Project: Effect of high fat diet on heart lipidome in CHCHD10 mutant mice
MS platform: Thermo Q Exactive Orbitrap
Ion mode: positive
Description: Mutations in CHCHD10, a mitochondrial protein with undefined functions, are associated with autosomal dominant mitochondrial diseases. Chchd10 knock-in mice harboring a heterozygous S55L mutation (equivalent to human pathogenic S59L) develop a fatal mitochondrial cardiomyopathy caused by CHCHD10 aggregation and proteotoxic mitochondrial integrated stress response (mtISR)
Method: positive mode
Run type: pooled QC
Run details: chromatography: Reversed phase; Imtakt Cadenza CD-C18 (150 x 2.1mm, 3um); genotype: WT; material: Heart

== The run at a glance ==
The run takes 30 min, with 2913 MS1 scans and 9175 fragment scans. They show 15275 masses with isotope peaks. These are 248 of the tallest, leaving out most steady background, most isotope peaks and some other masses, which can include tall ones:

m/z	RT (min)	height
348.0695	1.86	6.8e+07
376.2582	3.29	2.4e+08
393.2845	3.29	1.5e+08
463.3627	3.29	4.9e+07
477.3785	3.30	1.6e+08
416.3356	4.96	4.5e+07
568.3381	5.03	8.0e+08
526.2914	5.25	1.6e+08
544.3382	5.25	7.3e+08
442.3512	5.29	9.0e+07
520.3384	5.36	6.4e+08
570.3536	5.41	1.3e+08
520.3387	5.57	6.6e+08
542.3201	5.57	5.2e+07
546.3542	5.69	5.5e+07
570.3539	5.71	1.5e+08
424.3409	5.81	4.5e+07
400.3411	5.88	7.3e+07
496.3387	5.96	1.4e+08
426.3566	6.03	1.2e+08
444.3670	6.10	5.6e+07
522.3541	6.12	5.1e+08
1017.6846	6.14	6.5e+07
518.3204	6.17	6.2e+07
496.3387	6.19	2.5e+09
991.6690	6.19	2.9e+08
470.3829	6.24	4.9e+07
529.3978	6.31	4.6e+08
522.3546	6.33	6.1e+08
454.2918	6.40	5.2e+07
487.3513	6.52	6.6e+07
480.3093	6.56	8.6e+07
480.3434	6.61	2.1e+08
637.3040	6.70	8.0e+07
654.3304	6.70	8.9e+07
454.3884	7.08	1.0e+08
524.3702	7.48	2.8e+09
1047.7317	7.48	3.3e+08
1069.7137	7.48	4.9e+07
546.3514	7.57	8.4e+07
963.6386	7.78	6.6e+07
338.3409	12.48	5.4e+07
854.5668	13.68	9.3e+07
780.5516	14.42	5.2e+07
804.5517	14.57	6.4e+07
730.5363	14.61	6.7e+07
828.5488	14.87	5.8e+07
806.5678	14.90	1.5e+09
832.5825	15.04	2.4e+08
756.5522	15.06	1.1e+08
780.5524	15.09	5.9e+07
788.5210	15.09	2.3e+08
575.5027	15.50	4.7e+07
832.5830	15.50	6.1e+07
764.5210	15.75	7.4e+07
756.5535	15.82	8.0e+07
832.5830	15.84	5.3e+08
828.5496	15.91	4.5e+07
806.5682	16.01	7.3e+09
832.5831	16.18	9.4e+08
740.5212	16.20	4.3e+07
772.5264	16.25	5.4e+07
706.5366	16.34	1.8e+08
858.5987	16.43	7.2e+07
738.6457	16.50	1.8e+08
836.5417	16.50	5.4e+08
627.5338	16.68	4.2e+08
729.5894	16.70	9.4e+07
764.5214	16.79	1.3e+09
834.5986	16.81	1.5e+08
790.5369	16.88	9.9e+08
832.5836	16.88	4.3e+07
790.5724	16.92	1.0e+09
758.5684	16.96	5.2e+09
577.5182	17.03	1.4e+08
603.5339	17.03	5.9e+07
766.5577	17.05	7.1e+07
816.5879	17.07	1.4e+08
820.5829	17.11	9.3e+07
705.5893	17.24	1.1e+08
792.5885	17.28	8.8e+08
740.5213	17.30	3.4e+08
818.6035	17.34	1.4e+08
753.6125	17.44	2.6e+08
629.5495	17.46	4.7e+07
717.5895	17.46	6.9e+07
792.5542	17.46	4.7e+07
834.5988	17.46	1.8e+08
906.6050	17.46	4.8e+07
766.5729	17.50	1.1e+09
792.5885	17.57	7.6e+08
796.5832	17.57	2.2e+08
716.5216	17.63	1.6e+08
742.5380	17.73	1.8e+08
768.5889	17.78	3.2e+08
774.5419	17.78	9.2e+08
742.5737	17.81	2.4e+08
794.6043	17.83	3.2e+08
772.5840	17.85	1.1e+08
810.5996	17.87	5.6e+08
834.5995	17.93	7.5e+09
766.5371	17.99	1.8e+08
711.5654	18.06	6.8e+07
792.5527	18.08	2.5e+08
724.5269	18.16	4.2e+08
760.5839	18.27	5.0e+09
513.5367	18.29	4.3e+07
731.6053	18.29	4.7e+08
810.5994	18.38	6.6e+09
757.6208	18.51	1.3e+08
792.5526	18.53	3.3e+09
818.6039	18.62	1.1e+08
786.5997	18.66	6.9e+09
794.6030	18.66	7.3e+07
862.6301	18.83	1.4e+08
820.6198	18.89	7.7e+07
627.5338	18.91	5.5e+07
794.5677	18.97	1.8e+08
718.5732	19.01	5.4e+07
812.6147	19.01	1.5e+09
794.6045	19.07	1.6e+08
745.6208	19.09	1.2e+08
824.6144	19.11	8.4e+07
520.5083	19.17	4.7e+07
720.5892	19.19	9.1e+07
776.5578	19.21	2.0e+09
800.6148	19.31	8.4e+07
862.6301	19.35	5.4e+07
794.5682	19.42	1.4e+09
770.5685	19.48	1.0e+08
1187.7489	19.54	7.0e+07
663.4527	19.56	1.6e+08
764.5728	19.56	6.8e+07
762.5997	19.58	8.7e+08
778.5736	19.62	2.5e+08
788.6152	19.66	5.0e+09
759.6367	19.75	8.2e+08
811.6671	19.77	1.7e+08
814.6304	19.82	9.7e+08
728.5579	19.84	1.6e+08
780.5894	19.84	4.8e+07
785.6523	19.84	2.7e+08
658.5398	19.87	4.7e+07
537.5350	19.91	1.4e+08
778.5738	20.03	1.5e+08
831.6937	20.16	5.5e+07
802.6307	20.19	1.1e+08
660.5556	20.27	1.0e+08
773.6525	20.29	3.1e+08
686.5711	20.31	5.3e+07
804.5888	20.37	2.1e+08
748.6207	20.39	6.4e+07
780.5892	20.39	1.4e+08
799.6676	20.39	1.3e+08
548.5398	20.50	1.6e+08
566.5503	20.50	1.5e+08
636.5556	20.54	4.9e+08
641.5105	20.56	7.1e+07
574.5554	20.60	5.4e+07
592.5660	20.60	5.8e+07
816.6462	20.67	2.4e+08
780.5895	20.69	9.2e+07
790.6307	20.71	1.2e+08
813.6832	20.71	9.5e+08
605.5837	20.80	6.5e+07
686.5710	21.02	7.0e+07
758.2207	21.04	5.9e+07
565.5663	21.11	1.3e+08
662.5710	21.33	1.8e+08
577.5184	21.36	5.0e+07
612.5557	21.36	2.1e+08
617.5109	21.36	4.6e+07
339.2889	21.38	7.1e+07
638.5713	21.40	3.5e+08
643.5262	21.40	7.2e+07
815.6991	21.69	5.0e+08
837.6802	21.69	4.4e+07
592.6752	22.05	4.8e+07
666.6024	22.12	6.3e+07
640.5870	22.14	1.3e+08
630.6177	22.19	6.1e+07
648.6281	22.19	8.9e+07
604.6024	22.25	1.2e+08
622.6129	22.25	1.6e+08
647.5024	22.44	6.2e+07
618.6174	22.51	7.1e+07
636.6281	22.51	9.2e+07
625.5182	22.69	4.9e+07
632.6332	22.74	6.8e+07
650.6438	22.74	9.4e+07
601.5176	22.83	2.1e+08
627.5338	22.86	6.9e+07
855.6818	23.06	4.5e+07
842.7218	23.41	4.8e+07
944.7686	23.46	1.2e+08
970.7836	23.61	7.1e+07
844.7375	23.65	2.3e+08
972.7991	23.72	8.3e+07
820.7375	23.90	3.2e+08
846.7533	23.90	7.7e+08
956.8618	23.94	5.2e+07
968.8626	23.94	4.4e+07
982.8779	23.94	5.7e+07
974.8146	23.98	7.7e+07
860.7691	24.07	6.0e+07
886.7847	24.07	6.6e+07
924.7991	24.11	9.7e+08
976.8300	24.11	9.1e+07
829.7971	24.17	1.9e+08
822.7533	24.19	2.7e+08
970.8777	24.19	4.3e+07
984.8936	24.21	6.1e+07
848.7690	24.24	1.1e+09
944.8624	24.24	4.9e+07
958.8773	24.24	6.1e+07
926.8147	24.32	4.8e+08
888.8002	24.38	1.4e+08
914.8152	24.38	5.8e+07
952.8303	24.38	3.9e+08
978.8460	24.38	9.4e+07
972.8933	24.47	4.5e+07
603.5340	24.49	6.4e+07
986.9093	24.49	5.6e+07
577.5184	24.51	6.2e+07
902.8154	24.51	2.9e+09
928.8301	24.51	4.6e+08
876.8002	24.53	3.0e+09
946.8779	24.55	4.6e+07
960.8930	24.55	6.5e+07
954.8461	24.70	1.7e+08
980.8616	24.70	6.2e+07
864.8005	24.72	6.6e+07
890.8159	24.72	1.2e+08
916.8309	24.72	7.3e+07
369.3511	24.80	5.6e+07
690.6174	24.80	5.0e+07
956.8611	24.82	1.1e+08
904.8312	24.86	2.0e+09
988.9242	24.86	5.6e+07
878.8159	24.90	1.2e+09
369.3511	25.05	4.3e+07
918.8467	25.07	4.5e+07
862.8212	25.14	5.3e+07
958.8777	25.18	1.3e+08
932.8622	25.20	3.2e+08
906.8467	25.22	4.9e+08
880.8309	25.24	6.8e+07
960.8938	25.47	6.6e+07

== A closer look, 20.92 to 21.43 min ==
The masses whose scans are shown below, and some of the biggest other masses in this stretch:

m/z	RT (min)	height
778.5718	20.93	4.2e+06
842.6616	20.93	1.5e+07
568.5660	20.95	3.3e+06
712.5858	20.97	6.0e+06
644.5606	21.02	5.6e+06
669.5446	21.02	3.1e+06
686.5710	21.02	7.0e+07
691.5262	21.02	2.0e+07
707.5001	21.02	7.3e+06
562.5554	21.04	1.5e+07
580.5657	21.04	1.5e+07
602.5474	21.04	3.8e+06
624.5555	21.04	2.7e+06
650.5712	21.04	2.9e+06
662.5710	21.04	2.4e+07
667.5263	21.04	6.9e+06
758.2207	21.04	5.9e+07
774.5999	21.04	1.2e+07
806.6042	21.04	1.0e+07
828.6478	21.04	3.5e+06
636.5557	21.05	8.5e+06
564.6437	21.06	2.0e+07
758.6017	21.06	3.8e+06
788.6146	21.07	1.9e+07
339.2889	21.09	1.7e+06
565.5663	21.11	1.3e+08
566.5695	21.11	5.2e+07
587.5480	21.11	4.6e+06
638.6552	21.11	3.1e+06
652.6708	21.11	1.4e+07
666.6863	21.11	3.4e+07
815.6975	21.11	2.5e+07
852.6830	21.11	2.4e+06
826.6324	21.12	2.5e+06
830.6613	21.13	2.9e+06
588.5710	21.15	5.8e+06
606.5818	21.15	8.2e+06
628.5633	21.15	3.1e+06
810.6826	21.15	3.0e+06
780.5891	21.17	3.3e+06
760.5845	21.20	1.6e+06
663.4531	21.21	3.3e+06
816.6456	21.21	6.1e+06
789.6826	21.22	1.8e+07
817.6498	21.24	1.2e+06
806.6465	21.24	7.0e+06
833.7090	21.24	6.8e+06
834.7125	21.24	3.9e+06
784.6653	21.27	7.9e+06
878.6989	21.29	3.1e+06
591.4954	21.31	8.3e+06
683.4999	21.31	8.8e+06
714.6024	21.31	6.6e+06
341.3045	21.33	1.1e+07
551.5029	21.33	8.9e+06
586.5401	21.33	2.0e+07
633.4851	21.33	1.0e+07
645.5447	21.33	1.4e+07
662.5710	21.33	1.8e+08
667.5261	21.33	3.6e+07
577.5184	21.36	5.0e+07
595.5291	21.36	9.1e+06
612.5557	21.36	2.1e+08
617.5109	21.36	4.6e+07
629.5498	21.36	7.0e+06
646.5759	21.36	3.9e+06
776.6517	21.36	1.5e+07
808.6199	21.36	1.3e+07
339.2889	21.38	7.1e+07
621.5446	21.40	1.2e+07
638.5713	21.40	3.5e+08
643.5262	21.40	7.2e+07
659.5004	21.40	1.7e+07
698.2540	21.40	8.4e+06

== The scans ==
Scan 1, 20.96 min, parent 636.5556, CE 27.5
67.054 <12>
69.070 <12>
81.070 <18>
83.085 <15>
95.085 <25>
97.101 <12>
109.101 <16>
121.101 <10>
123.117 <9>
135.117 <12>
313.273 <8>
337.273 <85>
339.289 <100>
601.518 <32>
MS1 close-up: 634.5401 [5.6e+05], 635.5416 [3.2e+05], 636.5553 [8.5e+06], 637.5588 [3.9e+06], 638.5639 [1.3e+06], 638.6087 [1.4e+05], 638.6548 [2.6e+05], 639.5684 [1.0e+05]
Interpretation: Fragments: 339.289 C21H39O3+, 337.273 C21H37O3+. Lipid: DG 18:1_18:2 (C39H70O5, [M+NH4]+).

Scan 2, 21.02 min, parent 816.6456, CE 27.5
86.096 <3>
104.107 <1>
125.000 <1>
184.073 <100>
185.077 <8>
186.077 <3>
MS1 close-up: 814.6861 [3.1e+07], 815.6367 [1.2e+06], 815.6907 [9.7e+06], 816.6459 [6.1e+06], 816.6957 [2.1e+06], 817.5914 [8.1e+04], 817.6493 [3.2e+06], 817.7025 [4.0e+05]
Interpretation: [M+H]+ of PC 38:1, C46H90NO8P (rule-based lipid annotation).

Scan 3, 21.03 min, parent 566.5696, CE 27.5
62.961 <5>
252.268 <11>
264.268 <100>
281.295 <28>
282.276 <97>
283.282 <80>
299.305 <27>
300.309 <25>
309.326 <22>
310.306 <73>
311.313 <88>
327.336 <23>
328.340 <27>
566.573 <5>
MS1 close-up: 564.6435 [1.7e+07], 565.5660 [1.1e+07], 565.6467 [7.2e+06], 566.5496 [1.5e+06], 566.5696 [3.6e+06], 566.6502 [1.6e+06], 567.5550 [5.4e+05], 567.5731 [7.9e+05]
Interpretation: Composition C36H73N2O2+; not identified further. The selected precursor is its M+1 isotope peak.

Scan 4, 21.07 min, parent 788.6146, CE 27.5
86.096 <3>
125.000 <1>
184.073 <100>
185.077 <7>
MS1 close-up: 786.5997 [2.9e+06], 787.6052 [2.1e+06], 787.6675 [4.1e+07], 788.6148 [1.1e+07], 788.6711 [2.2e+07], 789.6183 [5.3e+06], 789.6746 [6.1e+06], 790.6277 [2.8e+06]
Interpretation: C44H87NO8P+; most likely C44H86NO8P as [M+H]+. No structure assigned. Class: Glycerophospholipids.

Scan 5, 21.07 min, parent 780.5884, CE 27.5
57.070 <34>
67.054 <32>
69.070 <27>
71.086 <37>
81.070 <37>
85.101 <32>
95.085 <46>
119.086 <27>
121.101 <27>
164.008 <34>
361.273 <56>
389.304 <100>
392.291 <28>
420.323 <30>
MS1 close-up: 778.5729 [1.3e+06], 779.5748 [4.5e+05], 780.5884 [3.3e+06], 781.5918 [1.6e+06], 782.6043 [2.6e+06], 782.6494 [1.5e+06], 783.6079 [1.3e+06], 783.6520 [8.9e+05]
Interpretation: Composition C45H83NO7P+; not identified further. Class: Glycerophospholipids.

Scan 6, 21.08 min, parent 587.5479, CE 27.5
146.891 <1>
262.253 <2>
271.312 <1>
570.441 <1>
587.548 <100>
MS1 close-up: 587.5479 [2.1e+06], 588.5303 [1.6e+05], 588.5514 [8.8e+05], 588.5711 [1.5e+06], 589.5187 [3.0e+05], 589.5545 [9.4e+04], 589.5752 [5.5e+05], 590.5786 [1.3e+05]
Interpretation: Composition C36H72N2NaO2+; not identified further. Another ion of the same compound would help confirm this.

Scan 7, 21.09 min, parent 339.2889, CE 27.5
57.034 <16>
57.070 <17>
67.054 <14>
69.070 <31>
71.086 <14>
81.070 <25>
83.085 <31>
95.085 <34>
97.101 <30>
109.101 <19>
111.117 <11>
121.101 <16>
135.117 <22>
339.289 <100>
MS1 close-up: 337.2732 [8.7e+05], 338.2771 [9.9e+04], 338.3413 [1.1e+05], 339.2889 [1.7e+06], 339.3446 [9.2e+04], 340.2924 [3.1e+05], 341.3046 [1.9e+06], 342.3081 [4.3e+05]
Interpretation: Assigned ions: 135.117 C10H15+, 97.101 C7H13+, 95.085 C7H11+, 83.085 C6H11+, 81.070 C6H9+, 69.070 C5H9+. Composition C21H39O3+; not identified further. Class: Glycerolipids. Possibly formed in the source.

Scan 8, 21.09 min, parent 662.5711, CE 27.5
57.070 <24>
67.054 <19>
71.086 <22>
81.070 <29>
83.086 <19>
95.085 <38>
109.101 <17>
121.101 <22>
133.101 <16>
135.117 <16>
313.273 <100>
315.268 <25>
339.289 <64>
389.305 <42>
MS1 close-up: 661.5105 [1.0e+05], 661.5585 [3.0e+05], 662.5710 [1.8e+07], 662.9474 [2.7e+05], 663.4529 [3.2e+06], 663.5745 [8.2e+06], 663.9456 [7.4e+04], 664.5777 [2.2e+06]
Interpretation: diacylglycerol; DG 38:4; C41H72O5; [M+NH4]+.

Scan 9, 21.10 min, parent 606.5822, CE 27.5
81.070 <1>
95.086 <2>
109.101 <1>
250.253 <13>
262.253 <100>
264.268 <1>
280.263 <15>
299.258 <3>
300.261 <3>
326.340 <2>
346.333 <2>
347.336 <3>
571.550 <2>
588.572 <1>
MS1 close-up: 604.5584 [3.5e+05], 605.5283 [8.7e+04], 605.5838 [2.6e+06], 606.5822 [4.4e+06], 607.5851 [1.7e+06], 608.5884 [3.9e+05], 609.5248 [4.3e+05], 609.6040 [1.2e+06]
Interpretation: Tentatively the lipid Cer 39:2;O2 (C39H75NO3, [M+H]+).

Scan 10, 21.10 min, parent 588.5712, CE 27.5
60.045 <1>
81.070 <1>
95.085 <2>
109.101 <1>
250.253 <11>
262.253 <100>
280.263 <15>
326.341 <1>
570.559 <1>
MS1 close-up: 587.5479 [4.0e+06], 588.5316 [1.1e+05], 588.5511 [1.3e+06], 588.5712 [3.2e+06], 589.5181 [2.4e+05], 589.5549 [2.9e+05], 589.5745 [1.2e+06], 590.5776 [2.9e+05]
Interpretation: Tentatively the lipid Cer 39:2;O2 (C39H75NO3, [M+H-H2O]+).

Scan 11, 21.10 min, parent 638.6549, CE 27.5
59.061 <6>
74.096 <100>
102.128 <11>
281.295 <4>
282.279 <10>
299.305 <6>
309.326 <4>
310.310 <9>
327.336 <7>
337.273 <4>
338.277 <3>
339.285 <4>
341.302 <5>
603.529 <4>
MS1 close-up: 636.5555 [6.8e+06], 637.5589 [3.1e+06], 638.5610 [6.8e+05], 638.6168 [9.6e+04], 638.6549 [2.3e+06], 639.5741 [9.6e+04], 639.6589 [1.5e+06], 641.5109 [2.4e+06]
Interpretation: Small ions: 102.128 C6H16N+, 74.096 C4H12N+, 59.061 C2H7N2+.

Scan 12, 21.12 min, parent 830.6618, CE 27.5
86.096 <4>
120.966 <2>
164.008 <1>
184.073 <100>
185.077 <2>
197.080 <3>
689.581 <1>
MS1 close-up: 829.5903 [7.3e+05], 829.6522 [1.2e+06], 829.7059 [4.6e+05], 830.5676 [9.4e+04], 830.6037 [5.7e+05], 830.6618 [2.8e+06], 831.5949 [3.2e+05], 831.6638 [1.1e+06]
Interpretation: [M+H]+ of PC 39:1, C47H92NO8P (rule-based lipid annotation).

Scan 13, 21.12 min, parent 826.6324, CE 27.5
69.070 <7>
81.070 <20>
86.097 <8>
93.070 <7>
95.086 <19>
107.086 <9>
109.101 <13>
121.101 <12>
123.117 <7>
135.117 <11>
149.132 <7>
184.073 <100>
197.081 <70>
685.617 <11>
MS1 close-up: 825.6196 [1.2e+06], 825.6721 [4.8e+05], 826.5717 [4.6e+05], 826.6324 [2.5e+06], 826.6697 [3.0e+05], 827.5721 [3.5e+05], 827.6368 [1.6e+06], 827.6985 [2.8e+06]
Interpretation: Small ions: 135.117 C10H15+, 121.101 C9H13+, 109.101 C8H13+, 95.086 C7H11+, 81.070 C6H9+.

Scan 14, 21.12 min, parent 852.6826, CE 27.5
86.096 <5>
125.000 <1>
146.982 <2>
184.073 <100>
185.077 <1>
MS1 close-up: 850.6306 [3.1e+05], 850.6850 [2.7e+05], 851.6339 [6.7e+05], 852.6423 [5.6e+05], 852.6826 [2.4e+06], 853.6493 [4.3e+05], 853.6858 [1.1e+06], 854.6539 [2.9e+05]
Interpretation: Lipid: PC O-42:4 (C50H94NO7P, [M+H]+).

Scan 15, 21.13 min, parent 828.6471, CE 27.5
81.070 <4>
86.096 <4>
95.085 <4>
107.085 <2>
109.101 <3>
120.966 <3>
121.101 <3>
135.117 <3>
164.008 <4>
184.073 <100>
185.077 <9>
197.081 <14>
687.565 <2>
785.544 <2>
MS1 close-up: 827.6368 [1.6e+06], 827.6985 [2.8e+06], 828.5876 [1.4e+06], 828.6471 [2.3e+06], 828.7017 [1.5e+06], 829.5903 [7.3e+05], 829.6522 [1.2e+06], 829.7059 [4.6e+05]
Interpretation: Best ion formula, uncertain: C47H91NO8P+.

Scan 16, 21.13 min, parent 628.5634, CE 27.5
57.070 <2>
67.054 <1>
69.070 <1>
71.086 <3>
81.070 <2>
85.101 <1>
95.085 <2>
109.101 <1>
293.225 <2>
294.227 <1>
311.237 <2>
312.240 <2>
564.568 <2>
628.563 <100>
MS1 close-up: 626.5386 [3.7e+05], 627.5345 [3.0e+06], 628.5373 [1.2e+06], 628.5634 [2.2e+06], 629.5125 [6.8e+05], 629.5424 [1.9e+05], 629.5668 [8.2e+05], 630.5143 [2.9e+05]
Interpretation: Comes out with scan 9, and the two masses fit one molecule, C39H75NO3, as [M+H]+ there and [M+Na]+ here. Tentatively the lipid Cer 39:2;O2 (C39H75NO3, [M+Na]+). Another ion of the same compound would help confirm this.

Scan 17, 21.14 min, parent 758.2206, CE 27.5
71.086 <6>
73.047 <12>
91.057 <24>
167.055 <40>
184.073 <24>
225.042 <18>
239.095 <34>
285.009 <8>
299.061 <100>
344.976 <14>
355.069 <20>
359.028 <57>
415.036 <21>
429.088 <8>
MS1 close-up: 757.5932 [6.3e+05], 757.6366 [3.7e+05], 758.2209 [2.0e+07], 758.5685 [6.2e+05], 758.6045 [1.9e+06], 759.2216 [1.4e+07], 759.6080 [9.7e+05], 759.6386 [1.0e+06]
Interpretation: Reads as siloxane background ion.

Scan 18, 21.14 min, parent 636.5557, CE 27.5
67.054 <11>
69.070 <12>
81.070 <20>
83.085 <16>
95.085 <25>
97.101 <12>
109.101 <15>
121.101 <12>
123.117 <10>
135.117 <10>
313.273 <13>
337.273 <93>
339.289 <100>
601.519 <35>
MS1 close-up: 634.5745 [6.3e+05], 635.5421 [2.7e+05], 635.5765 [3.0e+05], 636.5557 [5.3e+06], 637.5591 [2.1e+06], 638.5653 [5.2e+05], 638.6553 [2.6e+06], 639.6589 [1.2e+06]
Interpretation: Level 3: DG 18:1_18:2 | C39H70O5 | [M+NH4]+.

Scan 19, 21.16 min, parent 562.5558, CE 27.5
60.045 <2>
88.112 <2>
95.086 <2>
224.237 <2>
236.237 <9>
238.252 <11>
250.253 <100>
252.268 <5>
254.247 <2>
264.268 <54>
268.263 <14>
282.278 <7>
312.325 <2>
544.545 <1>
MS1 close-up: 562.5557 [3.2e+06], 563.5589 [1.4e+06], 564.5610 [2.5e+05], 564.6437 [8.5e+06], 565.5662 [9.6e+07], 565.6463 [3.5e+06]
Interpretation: Fragments are those of a ceramide. Mass fits Cer 37:1;O2, C37H73NO3, as [M+H-H2O]+. Sum composition; the individual chains are not resolved.

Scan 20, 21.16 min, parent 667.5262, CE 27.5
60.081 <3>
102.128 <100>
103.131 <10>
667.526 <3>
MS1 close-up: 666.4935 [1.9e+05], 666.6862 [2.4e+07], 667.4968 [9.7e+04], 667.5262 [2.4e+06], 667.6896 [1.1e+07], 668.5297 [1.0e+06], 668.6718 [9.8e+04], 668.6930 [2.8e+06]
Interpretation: Elutes with scan 8, and together they fit one molecule, C41H72O5, as [M+NH4]+ there and [M+Na]+ here. The ion is then C41H72NaO5+.

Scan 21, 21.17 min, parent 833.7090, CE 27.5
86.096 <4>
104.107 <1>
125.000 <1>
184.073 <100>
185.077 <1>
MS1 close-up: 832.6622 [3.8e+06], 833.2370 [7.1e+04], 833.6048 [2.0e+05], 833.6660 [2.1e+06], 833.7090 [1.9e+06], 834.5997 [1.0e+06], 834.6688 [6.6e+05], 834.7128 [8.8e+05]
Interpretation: C47H98N2O7P+; most likely C47H97N2O7P as [M+H]+. No structure assigned. A better scan would help confirm this. The spectrum may be mixed.

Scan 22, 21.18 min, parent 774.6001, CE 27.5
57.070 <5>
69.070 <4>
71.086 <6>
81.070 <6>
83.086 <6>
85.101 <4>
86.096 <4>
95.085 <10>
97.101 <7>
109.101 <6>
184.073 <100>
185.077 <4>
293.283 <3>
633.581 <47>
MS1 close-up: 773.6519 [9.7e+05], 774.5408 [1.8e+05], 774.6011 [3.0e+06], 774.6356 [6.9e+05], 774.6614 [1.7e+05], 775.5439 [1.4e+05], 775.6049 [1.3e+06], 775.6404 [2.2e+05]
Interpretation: Assigned ions: 633.581 C41H77O4+, 97.101 C7H13+, 95.085 C7H11+. Composition C43H85NO8P+; not identified further.

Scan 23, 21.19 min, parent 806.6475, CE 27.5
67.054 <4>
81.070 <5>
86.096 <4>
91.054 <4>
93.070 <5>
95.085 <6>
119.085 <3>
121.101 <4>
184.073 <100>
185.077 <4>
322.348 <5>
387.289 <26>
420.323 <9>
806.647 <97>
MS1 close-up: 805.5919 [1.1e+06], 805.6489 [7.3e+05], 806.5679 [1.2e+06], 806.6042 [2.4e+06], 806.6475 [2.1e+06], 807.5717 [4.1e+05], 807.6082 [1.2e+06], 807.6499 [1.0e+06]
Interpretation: Small ions: 95.085 C7H11+, 93.070 C7H9+, 81.070 C6H9+. The spectrum may be mixed.

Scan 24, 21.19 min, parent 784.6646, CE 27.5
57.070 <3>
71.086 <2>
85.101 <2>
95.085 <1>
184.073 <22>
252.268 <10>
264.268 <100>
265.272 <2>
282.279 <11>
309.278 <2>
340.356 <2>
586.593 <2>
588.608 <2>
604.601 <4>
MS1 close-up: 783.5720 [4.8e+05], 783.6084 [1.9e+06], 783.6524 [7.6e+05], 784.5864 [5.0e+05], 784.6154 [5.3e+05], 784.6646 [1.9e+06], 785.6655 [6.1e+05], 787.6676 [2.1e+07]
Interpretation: The fragments point to hexosylceramide: HexCer 18:1;O2/22:0, C46H89NO8, [M+H]+.

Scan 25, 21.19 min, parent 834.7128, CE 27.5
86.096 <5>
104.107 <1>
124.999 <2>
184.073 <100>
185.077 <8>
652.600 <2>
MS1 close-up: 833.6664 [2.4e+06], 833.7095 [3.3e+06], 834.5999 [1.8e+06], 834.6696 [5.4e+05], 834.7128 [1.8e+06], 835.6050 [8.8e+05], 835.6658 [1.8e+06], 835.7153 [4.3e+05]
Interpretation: Likely the lipid SM 42:0;O3 (C47H97N2O7P, [M+H]+). The selected precursor is its M+1 isotope peak. The spectrum may be mixed.

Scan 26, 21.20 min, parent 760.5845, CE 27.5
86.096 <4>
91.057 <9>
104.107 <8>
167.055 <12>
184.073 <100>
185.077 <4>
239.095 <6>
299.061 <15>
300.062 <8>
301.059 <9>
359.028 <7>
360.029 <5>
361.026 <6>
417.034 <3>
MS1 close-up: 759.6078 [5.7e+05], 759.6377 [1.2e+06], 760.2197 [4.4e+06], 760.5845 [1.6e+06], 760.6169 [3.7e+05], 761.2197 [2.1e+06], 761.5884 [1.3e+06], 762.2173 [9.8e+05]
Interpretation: Peaks explained: 104.107 C5H14NO+, 86.096 C5H12N+. C42H83NO8P+; most likely C42H82NO8P as [M+H]+. No structure assigned. Class: Glycerophospholipids. The spectrum may be mixed.

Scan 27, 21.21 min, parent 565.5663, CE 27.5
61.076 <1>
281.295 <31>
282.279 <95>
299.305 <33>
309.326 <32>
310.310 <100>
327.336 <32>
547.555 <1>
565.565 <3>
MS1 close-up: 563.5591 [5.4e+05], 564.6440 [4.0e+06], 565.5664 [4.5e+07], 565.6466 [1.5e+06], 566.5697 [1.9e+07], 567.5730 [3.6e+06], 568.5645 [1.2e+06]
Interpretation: Likely N-[2-(hexadecanoylamino)ethyl]octadecanamide, CCCCCCCCCCCCCCCCCC(=O)NCCNC(=O)CCCCCCCCCCCCCCC or a close isomer (C36H72N2O2, [M+H]+). Class: Fatty Acyls.

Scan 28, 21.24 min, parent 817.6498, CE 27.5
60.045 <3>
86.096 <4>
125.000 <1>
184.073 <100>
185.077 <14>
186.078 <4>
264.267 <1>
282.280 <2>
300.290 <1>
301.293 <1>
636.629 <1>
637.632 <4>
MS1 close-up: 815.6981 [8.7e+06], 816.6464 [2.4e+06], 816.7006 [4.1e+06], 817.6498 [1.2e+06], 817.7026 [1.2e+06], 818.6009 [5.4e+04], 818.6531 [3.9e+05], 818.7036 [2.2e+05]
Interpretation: [M+H]+ of PC 38:1, C46H90NO8P. The selected precursor is its M+1 isotope peak.

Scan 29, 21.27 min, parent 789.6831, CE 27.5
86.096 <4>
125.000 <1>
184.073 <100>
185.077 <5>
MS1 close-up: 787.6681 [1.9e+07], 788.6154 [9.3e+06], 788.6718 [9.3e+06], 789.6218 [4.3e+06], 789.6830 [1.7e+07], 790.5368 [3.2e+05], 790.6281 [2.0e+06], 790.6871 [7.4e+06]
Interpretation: C45H94N2O6P+; most likely C45H93N2O6P as [M+H]+. No structure assigned. Class: Sphingolipids.

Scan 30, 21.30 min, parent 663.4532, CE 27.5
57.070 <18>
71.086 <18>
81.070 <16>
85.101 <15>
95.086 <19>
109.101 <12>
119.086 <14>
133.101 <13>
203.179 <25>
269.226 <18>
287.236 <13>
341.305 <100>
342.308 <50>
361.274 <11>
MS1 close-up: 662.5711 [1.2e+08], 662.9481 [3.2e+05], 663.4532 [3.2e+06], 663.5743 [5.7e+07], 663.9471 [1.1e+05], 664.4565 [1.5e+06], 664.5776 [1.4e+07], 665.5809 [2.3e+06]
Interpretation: C42H64O4P+; most likely C42H63O4P as [M+H]+. No structure assigned. A better scan would help confirm this. The spectrum may be mixed.

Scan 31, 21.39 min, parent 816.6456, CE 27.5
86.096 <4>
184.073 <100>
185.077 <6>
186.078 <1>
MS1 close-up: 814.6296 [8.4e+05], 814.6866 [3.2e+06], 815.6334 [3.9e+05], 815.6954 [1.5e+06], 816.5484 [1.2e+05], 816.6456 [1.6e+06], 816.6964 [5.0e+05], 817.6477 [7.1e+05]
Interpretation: C46H91NO8P+; most likely C46H90NO8P as [M+H]+. No structure assigned. Class: Glycerophospholipids.

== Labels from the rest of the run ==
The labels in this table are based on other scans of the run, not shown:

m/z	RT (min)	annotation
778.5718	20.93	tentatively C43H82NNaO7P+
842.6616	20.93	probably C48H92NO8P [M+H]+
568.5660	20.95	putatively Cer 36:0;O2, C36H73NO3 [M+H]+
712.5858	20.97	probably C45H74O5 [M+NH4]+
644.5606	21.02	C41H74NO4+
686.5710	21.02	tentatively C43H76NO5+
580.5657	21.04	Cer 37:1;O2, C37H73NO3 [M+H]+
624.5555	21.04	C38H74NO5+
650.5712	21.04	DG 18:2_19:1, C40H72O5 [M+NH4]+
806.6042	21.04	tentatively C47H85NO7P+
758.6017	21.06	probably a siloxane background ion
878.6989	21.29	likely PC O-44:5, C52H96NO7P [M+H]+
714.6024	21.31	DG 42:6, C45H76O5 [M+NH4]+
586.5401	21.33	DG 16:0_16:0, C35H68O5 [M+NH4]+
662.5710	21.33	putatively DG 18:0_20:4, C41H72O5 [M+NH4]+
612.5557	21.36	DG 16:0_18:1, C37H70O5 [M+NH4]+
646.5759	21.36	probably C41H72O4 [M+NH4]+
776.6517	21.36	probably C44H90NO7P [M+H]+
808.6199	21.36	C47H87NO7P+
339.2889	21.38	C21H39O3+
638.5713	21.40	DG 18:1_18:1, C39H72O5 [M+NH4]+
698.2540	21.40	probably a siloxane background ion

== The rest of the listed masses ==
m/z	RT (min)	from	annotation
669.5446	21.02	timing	probably [M+H]+ of the molecule that gives 686.5710 (tentatively C43H72O5)
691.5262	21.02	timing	probably [M+Na]+ of the molecule that gives 686.5710 (tentatively C43H72O5)
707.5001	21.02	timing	probably [M+K]+ of the molecule that gives 686.5710 (tentatively C43H72O5)
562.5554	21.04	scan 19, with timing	probably [M+H-H2O]+ of the molecule that gives 580.5657 (Cer 37:1;O2)
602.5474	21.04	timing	probably [M+Na]+ of the molecule that gives 580.5657 (Cer 37:1;O2)
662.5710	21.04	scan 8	DG 38:4, C41H72O5 [M+NH4]+
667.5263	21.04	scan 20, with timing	probably [M+Na]+ of the molecule that gives 662.5710 (DG 38:4)
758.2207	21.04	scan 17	probably a siloxane background ion
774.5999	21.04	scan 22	C43H85NO8P+
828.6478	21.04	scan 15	tentatively C47H91NO8P+
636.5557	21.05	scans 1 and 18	DG 18:1_18:2, C39H70O5 [M+NH4]+
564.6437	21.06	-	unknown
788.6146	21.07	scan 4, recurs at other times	probably C44H86NO8P [M+H]+ (perhaps background, or a peak's tail)
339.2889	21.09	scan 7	C21H39O3+
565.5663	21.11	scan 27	likely N-[2-(hexadecanoylamino)ethyl]octadecanamide or an isomer, C36H72N2O2 [M+H]+, usually a lab contaminant
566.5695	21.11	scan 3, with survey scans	probably an isotope peak of 565.5663
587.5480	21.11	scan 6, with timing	probably [M+Na]+ of the molecule that gives 565.5663 (likely N-[2-(hexadecanoylamino)ethyl]octadecanamide or an isomer), usually a lab contaminant
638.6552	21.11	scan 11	unknown
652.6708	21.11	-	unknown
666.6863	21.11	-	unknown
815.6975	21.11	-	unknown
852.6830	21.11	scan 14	PC O-42:4, C50H94NO7P [M+H]+
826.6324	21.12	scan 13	unknown
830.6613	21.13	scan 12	PC 39:1, C47H92NO8P [M+H]+
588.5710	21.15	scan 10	tentatively Cer 39:2;O2, C39H75NO3 [M+H-H2O]+
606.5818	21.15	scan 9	tentatively Cer 39:2;O2, C39H75NO3 [M+H]+
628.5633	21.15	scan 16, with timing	probably [M+Na]+ of the molecule that gives 606.5818 (tentatively Cer 39:2;O2)
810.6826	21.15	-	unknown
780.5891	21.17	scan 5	C45H83NO7P+
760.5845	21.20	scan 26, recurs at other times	probably C42H82NO8P [M+H]+ (the spectrum may be mixed) (perhaps background, or a peak's tail)
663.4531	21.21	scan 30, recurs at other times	probably C42H63O4P [M+H]+ (the spectrum may be mixed) (perhaps background, or a peak's tail)
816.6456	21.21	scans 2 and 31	PC 38:1, C46H90NO8P [M+H]+
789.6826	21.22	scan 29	probably C45H93N2O6P [M+H]+
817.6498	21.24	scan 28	perhaps an isotope peak of C46H91NO8P+
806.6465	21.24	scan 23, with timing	probably [M+Na]+ of the molecule that gives 784.6653 (HexCer 18:1;O2/22:0)
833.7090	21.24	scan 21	probably C47H97N2O7P [M+H]+ (the spectrum may be mixed)
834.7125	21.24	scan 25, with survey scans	probably an isotope peak of 833.7090
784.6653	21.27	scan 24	HexCer 18:1;O2/22:0, C46H89NO8 [M+H]+
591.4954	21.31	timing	probably [M+Na]+ of the molecule that gives 586.5401 (DG 16:0_16:0)
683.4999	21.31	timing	probably [M+K]+ of the molecule that gives 662.5710 (putatively DG 18:0_20:4)
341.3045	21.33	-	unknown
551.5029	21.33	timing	probably [M+H-H2O]+ of the molecule that gives 586.5401 (DG 16:0_16:0)
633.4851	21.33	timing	probably [M+K]+ of the molecule that gives 612.5557 (DG 16:0_18:1)
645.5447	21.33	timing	probably [M+H]+ of the molecule that gives 662.5710 (putatively DG 18:0_20:4)
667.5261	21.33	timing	probably [M+Na]+ of the molecule that gives 662.5710 (putatively DG 18:0_20:4)
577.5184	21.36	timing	probably [M+H-H2O]+ of the molecule that gives 612.5557 (DG 16:0_18:1)
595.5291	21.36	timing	probably [M+H]+ of the molecule that gives 612.5557 (DG 16:0_18:1)
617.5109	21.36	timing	probably [M+Na]+ of the molecule that gives 612.5557 (DG 16:0_18:1)
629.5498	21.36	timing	probably [M+H]+ of the molecule that gives 646.5759 (C41H72O4)
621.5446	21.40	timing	probably [M+H]+ of the molecule that gives 638.5713 (DG 18:1_18:1)
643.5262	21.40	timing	probably [M+Na]+ of the molecule that gives 638.5713 (DG 18:1_18:1)
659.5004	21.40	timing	probably [M+K]+ of the molecule that gives 638.5713 (DG 18:1_18:1)

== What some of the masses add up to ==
- At 21.02 min, 4 masses probably come from one molecule, C43H72O5: 686.5710 [M+NH4]+, 669.5446 [M+H]+, 691.5262 [M+Na]+ and 707.5001 [M+K]+.
- At 21.04 min, 2 masses probably come from one molecule, DG 38:4 (C41H72O5): 662.5710 [M+NH4]+ and 667.5263 [M+Na]+.
- At 21.04 min, 3 masses probably come from one molecule, Cer 37:1;O2 (C37H73NO3): 580.5657 [M+H]+, 602.5474 [M+Na]+ and 562.5554 [M+H-H2O]+.
- At 21.11 min, 2 masses probably come from one molecule, likely N-[2-(hexadecanoylamino)ethyl]octadecanamide or an isomer (C36H72N2O2), usually a lab contaminant: 565.5663 [M+H]+ and 587.5480 [M+Na]+.
- At 21.15 min, 2 masses probably come from one molecule, tentatively Cer 39:2;O2 (C39H75NO3): 606.5818 [M+H]+ and 628.5633 [M+Na]+.
- At 21.27 min, 2 masses probably come from one molecule, HexCer 18:1;O2/22:0 (C46H89NO8): 784.6653 [M+H]+ and 806.6465 [M+Na]+.
- At 21.33 min, 4 masses probably come from one molecule, putatively DG 18:0_20:4 (C41H72O5): 662.5710 [M+NH4]+, 645.5447 [M+H]+, 667.5261 [M+Na]+ and 683.4999 [M+K]+.
- At 21.33 min, 3 masses probably come from one molecule, DG 16:0_16:0 (C35H68O5): 586.5401 [M+NH4]+, 591.4954 [M+Na]+ and 551.5029 [M+H-H2O]+.
- At 21.36 min, 5 masses probably come from one molecule, DG 16:0_18:1 (C37H70O5): 612.5557 [M+NH4]+, 595.5291 [M+H]+, 617.5109 [M+Na]+, 633.4851 [M+K]+ and 577.5184 [M+H-H2O]+.
- At 21.36 min, 2 masses probably come from one molecule, C41H72O4: 646.5759 [M+NH4]+ and 629.5498 [M+H]+.
- At 21.40 min, 4 masses probably come from one molecule, DG 18:1_18:1 (C39H72O5): 638.5713 [M+NH4]+, 621.5446 [M+H]+, 643.5262 [M+Na]+ and 659.5004 [M+K]+.